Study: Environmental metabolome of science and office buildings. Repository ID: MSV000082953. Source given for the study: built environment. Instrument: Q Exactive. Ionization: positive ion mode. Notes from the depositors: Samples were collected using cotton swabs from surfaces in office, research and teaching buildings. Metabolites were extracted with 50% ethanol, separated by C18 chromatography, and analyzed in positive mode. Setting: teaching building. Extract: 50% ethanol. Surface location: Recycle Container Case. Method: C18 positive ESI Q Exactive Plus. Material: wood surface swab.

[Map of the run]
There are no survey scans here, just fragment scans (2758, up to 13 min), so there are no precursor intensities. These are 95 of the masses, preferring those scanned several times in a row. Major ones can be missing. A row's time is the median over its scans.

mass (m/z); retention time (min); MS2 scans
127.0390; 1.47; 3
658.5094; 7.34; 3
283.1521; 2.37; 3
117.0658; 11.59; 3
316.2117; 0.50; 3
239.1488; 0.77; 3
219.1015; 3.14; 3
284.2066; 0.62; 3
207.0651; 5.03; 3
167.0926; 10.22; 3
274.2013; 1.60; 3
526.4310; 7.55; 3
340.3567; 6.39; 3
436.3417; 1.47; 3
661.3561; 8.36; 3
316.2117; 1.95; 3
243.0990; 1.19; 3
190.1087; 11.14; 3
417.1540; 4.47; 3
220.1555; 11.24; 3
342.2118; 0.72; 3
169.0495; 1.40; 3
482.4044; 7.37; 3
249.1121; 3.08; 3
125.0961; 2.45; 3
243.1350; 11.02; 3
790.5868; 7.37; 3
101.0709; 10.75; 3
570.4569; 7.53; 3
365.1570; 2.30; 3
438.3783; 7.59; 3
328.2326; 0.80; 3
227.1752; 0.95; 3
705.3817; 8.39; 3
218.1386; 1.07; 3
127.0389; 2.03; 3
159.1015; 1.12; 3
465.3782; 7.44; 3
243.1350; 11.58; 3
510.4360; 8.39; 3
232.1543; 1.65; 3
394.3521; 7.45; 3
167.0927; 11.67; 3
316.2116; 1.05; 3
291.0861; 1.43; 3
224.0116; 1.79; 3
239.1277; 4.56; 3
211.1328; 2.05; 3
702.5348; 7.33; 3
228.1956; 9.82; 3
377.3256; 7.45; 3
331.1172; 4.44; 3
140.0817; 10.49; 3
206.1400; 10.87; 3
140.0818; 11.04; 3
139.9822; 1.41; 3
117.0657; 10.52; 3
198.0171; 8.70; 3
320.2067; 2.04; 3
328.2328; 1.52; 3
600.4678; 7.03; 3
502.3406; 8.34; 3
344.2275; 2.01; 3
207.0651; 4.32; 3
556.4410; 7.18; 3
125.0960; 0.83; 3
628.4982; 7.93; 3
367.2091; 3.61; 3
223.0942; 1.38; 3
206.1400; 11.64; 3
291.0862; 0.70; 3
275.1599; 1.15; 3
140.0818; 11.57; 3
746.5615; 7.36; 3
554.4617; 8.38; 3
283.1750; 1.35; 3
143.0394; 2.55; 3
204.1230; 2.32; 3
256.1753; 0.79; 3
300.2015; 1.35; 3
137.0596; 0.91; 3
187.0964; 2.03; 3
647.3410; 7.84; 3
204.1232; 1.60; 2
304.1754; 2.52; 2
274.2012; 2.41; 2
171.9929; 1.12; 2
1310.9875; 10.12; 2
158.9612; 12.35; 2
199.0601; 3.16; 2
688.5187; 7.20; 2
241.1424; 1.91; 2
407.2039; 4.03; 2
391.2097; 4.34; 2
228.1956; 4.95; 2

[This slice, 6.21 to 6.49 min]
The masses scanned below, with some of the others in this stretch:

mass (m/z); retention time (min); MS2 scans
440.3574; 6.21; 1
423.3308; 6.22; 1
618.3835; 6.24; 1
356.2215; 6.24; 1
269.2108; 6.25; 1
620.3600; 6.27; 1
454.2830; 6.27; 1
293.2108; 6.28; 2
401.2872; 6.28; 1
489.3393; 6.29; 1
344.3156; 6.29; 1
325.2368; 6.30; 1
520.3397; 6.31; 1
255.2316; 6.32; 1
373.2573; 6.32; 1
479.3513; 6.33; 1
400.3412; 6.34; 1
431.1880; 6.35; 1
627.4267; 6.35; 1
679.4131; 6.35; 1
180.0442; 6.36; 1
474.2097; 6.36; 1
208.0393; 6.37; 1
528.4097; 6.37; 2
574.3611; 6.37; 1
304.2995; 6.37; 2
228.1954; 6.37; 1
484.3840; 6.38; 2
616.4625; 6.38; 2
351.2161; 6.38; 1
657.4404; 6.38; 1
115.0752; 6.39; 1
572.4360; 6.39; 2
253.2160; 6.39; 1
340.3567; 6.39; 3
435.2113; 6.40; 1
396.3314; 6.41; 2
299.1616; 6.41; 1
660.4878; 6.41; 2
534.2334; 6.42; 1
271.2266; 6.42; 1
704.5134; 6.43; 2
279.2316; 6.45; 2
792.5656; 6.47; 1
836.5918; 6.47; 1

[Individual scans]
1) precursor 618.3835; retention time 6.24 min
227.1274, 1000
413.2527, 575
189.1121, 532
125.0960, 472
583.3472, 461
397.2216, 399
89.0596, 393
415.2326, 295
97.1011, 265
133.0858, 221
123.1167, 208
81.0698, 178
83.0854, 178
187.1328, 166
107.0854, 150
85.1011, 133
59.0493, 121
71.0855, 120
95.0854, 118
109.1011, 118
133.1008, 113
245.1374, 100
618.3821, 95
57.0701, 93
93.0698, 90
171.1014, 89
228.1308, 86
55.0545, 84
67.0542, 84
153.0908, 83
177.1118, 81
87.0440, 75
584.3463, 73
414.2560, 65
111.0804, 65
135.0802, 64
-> Best ion formula, uncertain: C31H56NO11+.
Assigned peaks:
- 618.3821: C31H56NO11+ (precursor)
- 583.3472: C31H51O10+ (H2O + NH3 lost)
- 415.2326: C21H35O8+
- 413.2527: C22H37O7+
- 397.2216: C21H33O7+
- 245.1374: C12H21O5+
- 227.1274: C12H19O4+
- 189.1121: C9H17O4+
- 187.1328: C10H19O3+
- 177.1118: C8H17O4+
- 171.1014: C9H15O3+
- 153.0908: C9H13O2+
- 135.0802: C9H11O+
- 133.1008: C10H13+
- 133.0858: C6H13O3+
- 125.0960: C8H13O+
- 123.1167: C9H15+
- 111.0804: C7H11O+
- 109.1011: C8H13+
- 107.0854: C8H11+
- 97.1011: C7H13+
- 95.0854: C7H11+
- 93.0698: C7H9+
- 89.0596: C4H9O2+
- 87.0440: C4H7O2+
- 85.1011: C6H13+
- 83.0854: C6H11+
- 81.0698: C6H9+
- 71.0855: C5H11+
- 67.0542: C5H7+
- 59.0493: C3H7O+
- 57.0701: C4H9+
- 55.0545: C4H7+

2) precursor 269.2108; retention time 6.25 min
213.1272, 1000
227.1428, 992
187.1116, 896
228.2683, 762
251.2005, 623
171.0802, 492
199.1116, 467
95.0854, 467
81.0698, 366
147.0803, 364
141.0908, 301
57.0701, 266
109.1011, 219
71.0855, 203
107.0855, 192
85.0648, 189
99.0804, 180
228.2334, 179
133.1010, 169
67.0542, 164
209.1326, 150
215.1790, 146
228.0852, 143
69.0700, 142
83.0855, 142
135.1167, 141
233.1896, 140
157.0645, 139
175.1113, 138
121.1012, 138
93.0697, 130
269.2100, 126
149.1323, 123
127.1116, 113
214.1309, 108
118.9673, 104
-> Best ion formula, uncertain: C16H29O3+.

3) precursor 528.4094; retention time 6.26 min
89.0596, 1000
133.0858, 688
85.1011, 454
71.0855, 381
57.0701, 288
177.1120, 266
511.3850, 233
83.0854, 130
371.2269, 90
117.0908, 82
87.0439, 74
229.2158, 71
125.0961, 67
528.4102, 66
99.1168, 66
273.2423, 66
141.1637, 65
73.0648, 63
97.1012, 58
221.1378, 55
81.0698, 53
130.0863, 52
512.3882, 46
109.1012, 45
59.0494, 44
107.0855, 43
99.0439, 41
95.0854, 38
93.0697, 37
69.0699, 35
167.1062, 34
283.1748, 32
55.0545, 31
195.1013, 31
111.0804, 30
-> Tentatively CCCCCCCCCCOCCOCCOCCOCCOCCOCCOCCOCCO or a related isomer (C26H54O9, [M+NH4]+). Class: Organooxygen compounds.
Assigned peaks:
- 528.4102: C26H58NO9+ (precursor)
- 511.3850: C26H55O9+ (NH3 lost)
- 371.2269: C16H35O9+
- 273.2423: C16H33O3+
- 229.2158: C14H29O2+
- 221.1378: C10H21O5+
- 177.1120: C8H17O4+
- 141.1637: C10H21+
- 133.0858: C6H13O3+
- 125.0961: C8H13O+
- 117.0908: C6H13O2+
- 109.1012: C8H13+
- 107.0855: C8H11+
- 99.1168: C7H15+
- 99.0439: C5H7O2+
- 97.1012: C7H13+
- 89.0596: C4H9O2+
- 87.0439: C4H7O2+
- 85.1011: C6H13+
- 83.0854: C6H11+
- 81.0698: C6H9+
- 73.0648: C4H9O+
- 71.0855: C5H11+
- 59.0494: C3H7O+
- 57.0701: C4H9+

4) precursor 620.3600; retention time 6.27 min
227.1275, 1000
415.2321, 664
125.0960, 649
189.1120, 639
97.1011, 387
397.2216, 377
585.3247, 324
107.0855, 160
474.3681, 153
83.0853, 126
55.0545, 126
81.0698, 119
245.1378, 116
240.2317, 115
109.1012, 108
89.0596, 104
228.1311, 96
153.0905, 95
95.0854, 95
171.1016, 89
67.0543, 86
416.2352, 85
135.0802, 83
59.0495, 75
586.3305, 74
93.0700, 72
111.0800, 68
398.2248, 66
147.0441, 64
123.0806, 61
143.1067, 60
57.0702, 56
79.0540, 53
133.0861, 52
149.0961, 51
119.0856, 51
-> Best ion formula, uncertain: C30H54NO12+.
Assigned peaks:
- 585.3247: C30H49O11+ (H2O + NH3 lost)
- 415.2321: C21H35O8+
- 397.2216: C21H33O7+
- 245.1378: C12H21O5+
- 240.2317: C15H30NO+
- 227.1275: C12H19O4+
- 189.1120: C9H17O4+
- 171.1016: C9H15O3+
- 153.0905: C9H13O2+
- 149.0961: C10H13O+
- 147.0441: C9H7O2+
- 143.1067: C8H15O2+
- 135.0802: C9H11O+
- 133.0861: C6H13O3+
- 125.0960: C8H13O+
- 123.0806: C8H11O+
- 119.0856: C9H11+
- 111.0800: C7H11O+
- 109.1012: C8H13+
- 107.0855: C8H11+
- 97.1011: C7H13+
- 95.0854: C7H11+
- 93.0700: C7H9+
- 89.0596: C4H9O2+
- 83.0853: C6H11+
- 81.0698: C6H9+
- 79.0540: C6H7+
- 67.0543: C5H7+
- 59.0495: C3H7O+
- 57.0702: C4H9+
- 55.0545: C4H7+

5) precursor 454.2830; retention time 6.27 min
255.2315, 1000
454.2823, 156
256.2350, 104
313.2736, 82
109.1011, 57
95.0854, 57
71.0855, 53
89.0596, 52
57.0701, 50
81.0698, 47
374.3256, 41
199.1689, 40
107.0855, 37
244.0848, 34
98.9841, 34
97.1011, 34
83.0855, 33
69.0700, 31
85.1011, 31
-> Formula candidates: C21H44NO7S+ 0.23. By mass alone: 109.1011 C8H13+, 95.0854 C7H11+, 89.0596 C4H9O2+, 71.0855 C5H11+, 57.0701 C4H9+.

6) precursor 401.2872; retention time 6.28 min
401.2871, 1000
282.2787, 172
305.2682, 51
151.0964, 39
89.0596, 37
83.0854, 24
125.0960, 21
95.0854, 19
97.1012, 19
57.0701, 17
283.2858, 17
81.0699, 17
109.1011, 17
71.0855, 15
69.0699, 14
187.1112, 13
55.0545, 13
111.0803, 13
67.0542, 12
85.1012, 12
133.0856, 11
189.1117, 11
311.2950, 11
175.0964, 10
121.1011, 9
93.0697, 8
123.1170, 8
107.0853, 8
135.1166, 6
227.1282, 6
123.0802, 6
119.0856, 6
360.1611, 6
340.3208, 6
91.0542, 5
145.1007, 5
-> Ion C20H42NaO6+, likely [M+Na]+ of C20H42O6; structure open. Class: Organooxygen compounds. Another ion of the same compound would help confirm this.
Assigned peaks:
- 401.2871: C20H42NaO6+ (precursor)
- 305.2682: C17H37O4+ (C3H5NaO2 lost)
- 189.1117: C9H17O4+
- 175.0964: C8H15O4+
- 151.0964: C6H15O4+
- 133.0856: C6H13O3+
- 125.0960: C8H13O+
- 123.1170: C9H15+
- 121.1011: C9H13+
- 111.0803: C7H11O+
- 109.1011: C8H13+
- 107.0853: C8H11+
- 97.1012: C7H13+
- 95.0854: C7H11+
- 93.0697: C7H9+
- 89.0596: C4H9O2+
- 85.1012: C6H13+
- 83.0854: C6H11+
- 81.0699: C6H9+
- 71.0855: C5H11+
- 69.0699: C5H9+
- 67.0542: C5H7+
- 57.0701: C4H9+
- 55.0545: C4H7+

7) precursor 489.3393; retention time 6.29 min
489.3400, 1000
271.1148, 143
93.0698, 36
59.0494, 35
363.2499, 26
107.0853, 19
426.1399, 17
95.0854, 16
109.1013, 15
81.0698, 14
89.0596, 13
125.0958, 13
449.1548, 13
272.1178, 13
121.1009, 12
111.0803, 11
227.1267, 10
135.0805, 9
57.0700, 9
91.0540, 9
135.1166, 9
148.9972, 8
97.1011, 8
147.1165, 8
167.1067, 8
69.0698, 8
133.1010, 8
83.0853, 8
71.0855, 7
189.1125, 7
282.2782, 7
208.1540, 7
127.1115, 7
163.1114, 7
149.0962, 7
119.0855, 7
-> The ion is C24H50NaO8+. Another ion of the same compound would help confirm this.

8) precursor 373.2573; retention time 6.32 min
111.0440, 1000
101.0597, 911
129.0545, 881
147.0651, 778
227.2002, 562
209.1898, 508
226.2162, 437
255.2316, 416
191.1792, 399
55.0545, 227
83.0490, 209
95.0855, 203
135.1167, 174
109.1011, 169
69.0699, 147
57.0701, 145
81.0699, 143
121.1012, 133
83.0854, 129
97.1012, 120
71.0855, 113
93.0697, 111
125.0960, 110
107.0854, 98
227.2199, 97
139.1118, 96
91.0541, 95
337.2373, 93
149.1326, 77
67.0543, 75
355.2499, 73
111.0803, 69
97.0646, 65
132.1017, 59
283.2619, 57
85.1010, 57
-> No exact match. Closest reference: 3-hydroxytetradecanoyl glutamic acid, CCCCCCCCCCCC(O)CC(=O)NC(CCC(=O)O)C(=O)O ([M+H]+ 374.2537), shifted by -0.9952 (+CH -N). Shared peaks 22, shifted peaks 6. So [M+H]+ of C20H36O6. The scaffold is a hypothesis.
Assigned peaks:
- 337.2373: C20H33O4+ (2 H2O lost)
- 255.2316: C16H31O2+
- 209.1898: C14H25O+
- 191.1792: C14H23+
- 149.1326: C11H17+
- 147.0651: C6H11O4+
- 139.1118: C9H15O+
- 135.1167: C10H15+
- 129.0545: C6H9O3+
- 121.1012: C9H13+
- 111.0803: C7H11O+
- 109.1011: C8H13+
- 107.0854: C8H11+
- 101.0597: C5H9O2+
- 97.1012: C7H13+
- 97.0646: C6H9O+
- 95.0855: C7H11+
- 93.0697: C7H9+
- 85.1010: C6H13+
- 83.0854: C6H11+
- 83.0490: C5H7O+
- 81.0699: C6H9+
- 71.0855: C5H11+
- 69.0699: C5H9+
- 67.0543: C5H7+
- 57.0701: C4H9+
- 55.0545: C4H7+

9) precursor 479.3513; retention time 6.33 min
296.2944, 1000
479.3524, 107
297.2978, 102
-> Best ion formula, uncertain: C24H51N2O5S+.
Structure candidates for C24H50N2O5S [M+H]+, most likely first:
- CCCCCCCCCCCCCCCC(=O)NCCC[N+](C)(C)CC(O)CS(=O)(=O)[O-] 44%
- none of these 56%
Assigned peaks:
- 479.3524: C24H51N2O5S+ (precursor)
- 296.2944: C19H38NO+

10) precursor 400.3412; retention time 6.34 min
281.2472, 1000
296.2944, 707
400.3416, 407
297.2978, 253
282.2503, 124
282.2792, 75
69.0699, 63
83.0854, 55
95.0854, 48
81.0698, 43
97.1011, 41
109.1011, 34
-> Best ion formula, uncertain: C23H46NO4+.
Assigned peaks:
- 400.3416: C23H46NO4+ (precursor)
- 296.2944: C19H38NO+
- 282.2792: C18H36NO+
- 281.2472: C18H33O2+
- 97.1011: C7H13+
- 95.0854: C7H11+
- 83.0854: C6H11+
- 81.0698: C6H9+
- 69.0699: C5H9+

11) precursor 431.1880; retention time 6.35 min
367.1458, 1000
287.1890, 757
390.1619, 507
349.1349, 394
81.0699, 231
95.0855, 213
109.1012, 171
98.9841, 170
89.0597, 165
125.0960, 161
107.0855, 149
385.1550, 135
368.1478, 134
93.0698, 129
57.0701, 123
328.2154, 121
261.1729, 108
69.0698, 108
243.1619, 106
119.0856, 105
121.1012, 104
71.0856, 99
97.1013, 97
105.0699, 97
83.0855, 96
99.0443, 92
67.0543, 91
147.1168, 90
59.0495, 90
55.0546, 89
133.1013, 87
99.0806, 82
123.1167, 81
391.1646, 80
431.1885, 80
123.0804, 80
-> By mass alone: 147.1168 C11H15+, 133.1013 C10H13+, 125.0960 C8H13O+, 123.1167 C9H15+, 123.0804 C8H11O+, 121.1012 C9H13+, 119.0856 C9H11+, 109.1012 C8H13+, 107.0855 C8H11+, 105.0699 C8H9+, 99.0806 C6H11O+, 99.0443 C5H7O2+, 97.1013 C7H13+, 95.0855 C7H11+, 93.0698 C7H9+, 89.0597 C4H9O2+, 83.0855 C6H11+, 81.0699 C6H9+, 71.0856 C5H11+, 69.0698 C5H9+, 67.0543 C5H7+, 59.0495 C3H7O+, 57.0701 C4H9+, 55.0546 C4H7+.

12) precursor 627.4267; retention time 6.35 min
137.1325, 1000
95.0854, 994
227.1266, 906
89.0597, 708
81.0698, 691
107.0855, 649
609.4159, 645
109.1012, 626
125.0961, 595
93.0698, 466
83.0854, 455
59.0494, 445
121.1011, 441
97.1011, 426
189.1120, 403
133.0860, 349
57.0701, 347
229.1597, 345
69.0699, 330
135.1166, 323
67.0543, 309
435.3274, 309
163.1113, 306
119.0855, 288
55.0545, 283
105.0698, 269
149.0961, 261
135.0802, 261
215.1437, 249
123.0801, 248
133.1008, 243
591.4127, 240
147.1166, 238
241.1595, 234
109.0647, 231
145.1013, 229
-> Best ion formula, uncertain: C38H59O7+. A better scan would help confirm this.
Assigned peaks:
- 609.4159: C38H57O6+ (H2O lost)
- 241.1595: C17H21O+
- 215.1437: C15H19O+
- 189.1120: C9H17O4+
- 163.1113: C11H15O+
- 149.0961: C10H13O+
- 147.1166: C11H15+
- 145.1013: C11H13+
- 137.1325: C10H17+
- 135.1166: C10H15+
- 135.0802: C9H11O+
- 133.1008: C10H13+
- 125.0961: C8H13O+
- 123.0801: C8H11O+
- 121.1011: C9H13+
- 119.0855: C9H11+
- 109.1012: C8H13+
- 109.0647: C7H9O+
- 107.0855: C8H11+
- 105.0698: C8H9+
- 97.1011: C7H13+
- 95.0854: C7H11+
- 93.0698: C7H9+
- 83.0854: C6H11+
- 81.0698: C6H9+
- 69.0699: C5H9+
- 67.0543: C5H7+
- 59.0494: C3H7O+
- 57.0701: C4H9+
- 55.0545: C4H7+

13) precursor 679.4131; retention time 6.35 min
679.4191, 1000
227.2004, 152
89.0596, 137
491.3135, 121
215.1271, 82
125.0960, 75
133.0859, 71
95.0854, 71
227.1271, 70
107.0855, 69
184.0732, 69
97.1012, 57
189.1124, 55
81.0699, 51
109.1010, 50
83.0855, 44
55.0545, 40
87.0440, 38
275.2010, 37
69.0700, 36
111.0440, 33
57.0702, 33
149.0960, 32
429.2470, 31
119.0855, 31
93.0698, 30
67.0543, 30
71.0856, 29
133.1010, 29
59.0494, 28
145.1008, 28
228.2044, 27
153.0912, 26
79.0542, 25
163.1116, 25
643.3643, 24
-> By mass alone: 163.1116 C11H15O+, 153.0912 C9H13O2+, 149.0960 C10H13O+, 145.1008 C11H13+, 133.1010 C10H13+, 133.0859 C6H13O3+, 125.0960 C8H13O+, 119.0855 C9H11+, 111.0440 C6H7O2+, 109.1010 C8H13+, 107.0855 C8H11+, 97.1012 C7H13+, 95.0854 C7H11+, 93.0698 C7H9+, 89.0596 C4H9O2+, 87.0440 C4H7O2+, 83.0855 C6H11+, 81.0699 C6H9+, 79.0542 C6H7+, 71.0856 C5H11+, 69.0700 C5H9+, 67.0543 C5H7+, 59.0494 C3H7O+, 57.0702 C4H9+, 55.0545 C4H7+.

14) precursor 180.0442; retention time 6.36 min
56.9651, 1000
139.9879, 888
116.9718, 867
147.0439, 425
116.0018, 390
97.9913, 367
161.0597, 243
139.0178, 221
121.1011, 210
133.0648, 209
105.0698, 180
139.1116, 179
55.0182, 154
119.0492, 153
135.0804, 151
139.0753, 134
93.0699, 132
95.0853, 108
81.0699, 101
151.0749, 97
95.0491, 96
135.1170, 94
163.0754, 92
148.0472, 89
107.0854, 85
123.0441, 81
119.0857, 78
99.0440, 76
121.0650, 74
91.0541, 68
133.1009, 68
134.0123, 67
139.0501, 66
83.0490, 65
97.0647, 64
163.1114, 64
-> By mass alone: 105.0698 C8H9+, 55.0182 C3H3O+.

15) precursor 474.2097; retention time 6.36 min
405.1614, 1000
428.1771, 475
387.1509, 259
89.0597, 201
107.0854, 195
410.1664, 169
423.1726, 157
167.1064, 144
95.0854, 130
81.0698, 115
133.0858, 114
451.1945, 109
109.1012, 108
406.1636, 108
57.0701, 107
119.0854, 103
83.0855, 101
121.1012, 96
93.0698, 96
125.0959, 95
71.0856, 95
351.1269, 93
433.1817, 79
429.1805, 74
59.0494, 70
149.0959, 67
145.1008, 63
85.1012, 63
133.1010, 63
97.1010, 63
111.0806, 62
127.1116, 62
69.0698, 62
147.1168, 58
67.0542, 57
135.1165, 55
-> By mass alone: 149.0959 C10H13O+, 147.1168 C11H15+, 145.1008 C11H13+, 135.1165 C10H15+, 133.1010 C10H13+, 133.0858 C6H13O3+, 127.1116 C8H15O+, 125.0959 C8H13O+, 121.1012 C9H13+, 119.0854 C9H11+, 111.0806 C7H11O+, 109.1012 C8H13+, 107.0854 C8H11+, 97.1010 C7H13+, 95.0854 C7H11+, 93.0698 C7H9+, 89.0597 C4H9O2+, 85.1012 C6H13+, 83.0855 C6H11+, 81.0698 C6H9+, 71.0856 C5H11+, 69.0698 C5H9+, 67.0542 C5H7+, 59.0494 C3H7O+, 57.0701 C4H9+.

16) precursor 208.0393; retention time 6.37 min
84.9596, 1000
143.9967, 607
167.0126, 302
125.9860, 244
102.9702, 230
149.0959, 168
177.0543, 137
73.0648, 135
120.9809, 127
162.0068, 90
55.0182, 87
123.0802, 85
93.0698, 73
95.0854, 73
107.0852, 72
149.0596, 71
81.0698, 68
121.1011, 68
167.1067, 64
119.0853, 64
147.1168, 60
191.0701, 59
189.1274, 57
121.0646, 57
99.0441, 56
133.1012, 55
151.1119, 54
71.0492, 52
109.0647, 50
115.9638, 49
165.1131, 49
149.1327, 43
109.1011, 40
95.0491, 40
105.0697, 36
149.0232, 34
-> Reads as calcium adduct ion (CaC7H10N3O2+). A better scan would help confirm this.

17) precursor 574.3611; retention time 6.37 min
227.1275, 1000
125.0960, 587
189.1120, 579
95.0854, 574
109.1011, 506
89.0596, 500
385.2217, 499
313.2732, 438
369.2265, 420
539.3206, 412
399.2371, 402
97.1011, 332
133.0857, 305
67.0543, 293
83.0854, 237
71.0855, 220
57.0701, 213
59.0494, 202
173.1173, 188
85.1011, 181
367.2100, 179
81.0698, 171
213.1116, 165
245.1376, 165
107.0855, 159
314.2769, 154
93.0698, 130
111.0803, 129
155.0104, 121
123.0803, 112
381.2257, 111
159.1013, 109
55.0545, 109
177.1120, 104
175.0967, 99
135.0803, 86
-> By mass alone: 173.1173 C9H17O3+, 159.1013 C8H15O3+, 135.0803 C9H11O+, 133.0857 C6H13O3+, 125.0960 C8H13O+, 123.0803 C8H11O+, 111.0803 C7H11O+, 109.1011 C8H13+, 107.0855 C8H11+, 97.1011 C7H13+, 95.0854 C7H11+, 93.0698 C7H9+, 89.0596 C4H9O2+, 85.1011 C6H13+, 83.0854 C6H11+, 81.0698 C6H9+, 71.0855 C5H11+, 67.0543 C5H7+, 59.0494 C3H7O+, 57.0701 C4H9+, 55.0545 C4H7+.

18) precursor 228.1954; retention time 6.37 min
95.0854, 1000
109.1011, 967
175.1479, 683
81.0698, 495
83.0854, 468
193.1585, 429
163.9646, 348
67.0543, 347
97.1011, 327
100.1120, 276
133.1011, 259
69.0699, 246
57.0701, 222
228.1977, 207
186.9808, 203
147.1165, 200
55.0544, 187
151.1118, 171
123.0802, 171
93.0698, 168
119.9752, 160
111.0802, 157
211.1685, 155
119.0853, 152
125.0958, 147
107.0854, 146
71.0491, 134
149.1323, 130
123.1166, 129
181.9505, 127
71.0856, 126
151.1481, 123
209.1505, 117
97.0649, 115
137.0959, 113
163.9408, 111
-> The ion is C13H26NO2+. Class: Fatty Acyls.
Assigned peaks:
- 228.1977: C13H26NO2+ (precursor)
- 211.1685: C13H23O2+ (NH3 lost)
- 193.1585: C13H21O+ (H2O + NH3 lost)
- 175.1479: C13H19+ (2 H2O + NH3 lost)
- 151.1481: C11H19+ (C2H7NO2 lost)
- 151.1118: C10H15O+
- 149.1323: C11H17+
- 147.1165: C11H15+
- 133.1011: C10H13+
- 125.0958: C8H13O+
- 123.1166: C9H15+
- 123.0802: C8H11O+
- 119.0853: C9H11+
- 111.0802: C7H11O+
- 109.1011: C8H13+
- 107.0854: C8H11+
- 100.1120: C6H14N+
- 97.1011: C7H13+
- 97.0649: C6H9O+
- 95.0854: C7H11+
- 93.0698: C7H9+
- 83.0854: C6H11+
- 81.0698: C6H9+
- 71.0856: C5H11+
- 71.0491: C4H7O+
- 69.0699: C5H9+
- 67.0543: C5H7+
- 57.0701: C4H9+
- 55.0544: C4H7+

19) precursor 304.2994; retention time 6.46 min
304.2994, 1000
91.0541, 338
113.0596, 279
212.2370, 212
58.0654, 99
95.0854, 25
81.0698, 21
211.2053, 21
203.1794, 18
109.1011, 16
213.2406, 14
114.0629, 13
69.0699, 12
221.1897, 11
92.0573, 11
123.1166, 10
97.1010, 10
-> Tentatively Benzododecinium, CCCCCCCCCCCC[N+](C)(C)Cc1ccccc1 or a related isomer (C21H38N, [M]+). Class: Benzene and substituted derivatives.
Assigned peaks:
- 304.2994: C21H38N+ (precursor)
- 212.2370: C14H30N+ (C7H8 lost)
- 203.1794: C15H23+
- 109.1011: C8H13+
- 95.0854: C7H11+
- 91.0541: C7H7+
- 81.0698: C6H9+
- 58.0654: C3H8N+

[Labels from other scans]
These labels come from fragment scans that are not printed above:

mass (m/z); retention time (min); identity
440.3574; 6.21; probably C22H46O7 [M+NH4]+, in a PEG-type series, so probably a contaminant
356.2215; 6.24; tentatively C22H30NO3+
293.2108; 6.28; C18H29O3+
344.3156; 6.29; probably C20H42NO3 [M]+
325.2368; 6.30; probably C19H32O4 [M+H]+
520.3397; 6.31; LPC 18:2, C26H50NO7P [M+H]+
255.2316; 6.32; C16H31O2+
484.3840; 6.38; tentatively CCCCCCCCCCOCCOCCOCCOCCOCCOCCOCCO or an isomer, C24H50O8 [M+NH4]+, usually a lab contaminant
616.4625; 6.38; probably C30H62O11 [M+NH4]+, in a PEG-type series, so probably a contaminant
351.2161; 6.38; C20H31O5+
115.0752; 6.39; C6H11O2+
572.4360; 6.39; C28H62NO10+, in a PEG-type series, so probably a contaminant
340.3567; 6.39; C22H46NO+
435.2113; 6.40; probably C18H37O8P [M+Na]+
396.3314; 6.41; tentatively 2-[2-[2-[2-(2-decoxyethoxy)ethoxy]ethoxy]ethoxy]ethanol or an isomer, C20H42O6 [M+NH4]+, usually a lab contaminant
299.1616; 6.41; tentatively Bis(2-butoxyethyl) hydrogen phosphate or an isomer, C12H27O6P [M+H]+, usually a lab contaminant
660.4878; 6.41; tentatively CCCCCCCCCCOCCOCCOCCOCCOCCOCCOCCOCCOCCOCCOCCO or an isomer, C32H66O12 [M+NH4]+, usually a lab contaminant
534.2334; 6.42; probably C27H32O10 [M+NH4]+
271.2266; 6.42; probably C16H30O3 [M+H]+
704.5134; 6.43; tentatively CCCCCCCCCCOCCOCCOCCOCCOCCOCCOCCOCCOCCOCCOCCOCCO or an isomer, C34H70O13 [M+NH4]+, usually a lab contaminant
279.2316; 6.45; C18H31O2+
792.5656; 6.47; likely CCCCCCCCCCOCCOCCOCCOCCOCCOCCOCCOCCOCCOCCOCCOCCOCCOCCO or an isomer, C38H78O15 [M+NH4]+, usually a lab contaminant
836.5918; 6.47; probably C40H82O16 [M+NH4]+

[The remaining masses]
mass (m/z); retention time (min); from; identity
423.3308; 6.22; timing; probably [M+H]+ of the molecule that gives 440.3574 (C22H46O7), in a PEG-type series, so probably a contaminant
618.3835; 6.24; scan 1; tentatively C31H56NO11+
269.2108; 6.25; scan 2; tentatively C16H29O3+
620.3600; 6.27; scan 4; tentatively C30H54NO12+
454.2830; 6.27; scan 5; no label
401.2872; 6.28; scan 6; probably C20H42O6 [M+Na]+
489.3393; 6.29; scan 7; probably C24H50NaO8+
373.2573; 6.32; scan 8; probably C20H36O6 [M+H]+
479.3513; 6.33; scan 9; tentatively C24H51N2O5S+
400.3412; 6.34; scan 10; tentatively C23H46NO4+
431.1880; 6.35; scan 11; no label
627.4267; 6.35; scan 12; tentatively C38H59O7+
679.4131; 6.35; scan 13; no label
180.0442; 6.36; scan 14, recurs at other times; no label (perhaps background, or a peak's tail)
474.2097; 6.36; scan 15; no label
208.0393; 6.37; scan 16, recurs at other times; probably a calcium adduct ion (perhaps background, or a peak's tail)
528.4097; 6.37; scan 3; tentatively CCCCCCCCCCOCCOCCOCCOCCOCCOCCOCCOCCO or an isomer, C26H54O9 [M+NH4]+, usually a lab contaminant
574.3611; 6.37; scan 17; no label
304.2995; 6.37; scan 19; tentatively Benzododecinium or an isomer, C21H38N [M]+, usually a lab contaminant
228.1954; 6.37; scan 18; C13H26NO2+
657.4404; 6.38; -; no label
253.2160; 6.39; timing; probably [M+H-H2O]+ of the molecule that gives 271.2266 (C16H30O3)

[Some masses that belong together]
- At 6.21 min, 2 masses probably come from one molecule, C22H46O7, in a PEG-type series, so probably a contaminant: 440.3574 [M+NH4]+ and 423.3308 [M+H]+.
- At 6.42 min, 2 masses probably come from one molecule, C16H30O3: 271.2266 [M+H]+ and 253.2160 [M+H-H2O]+.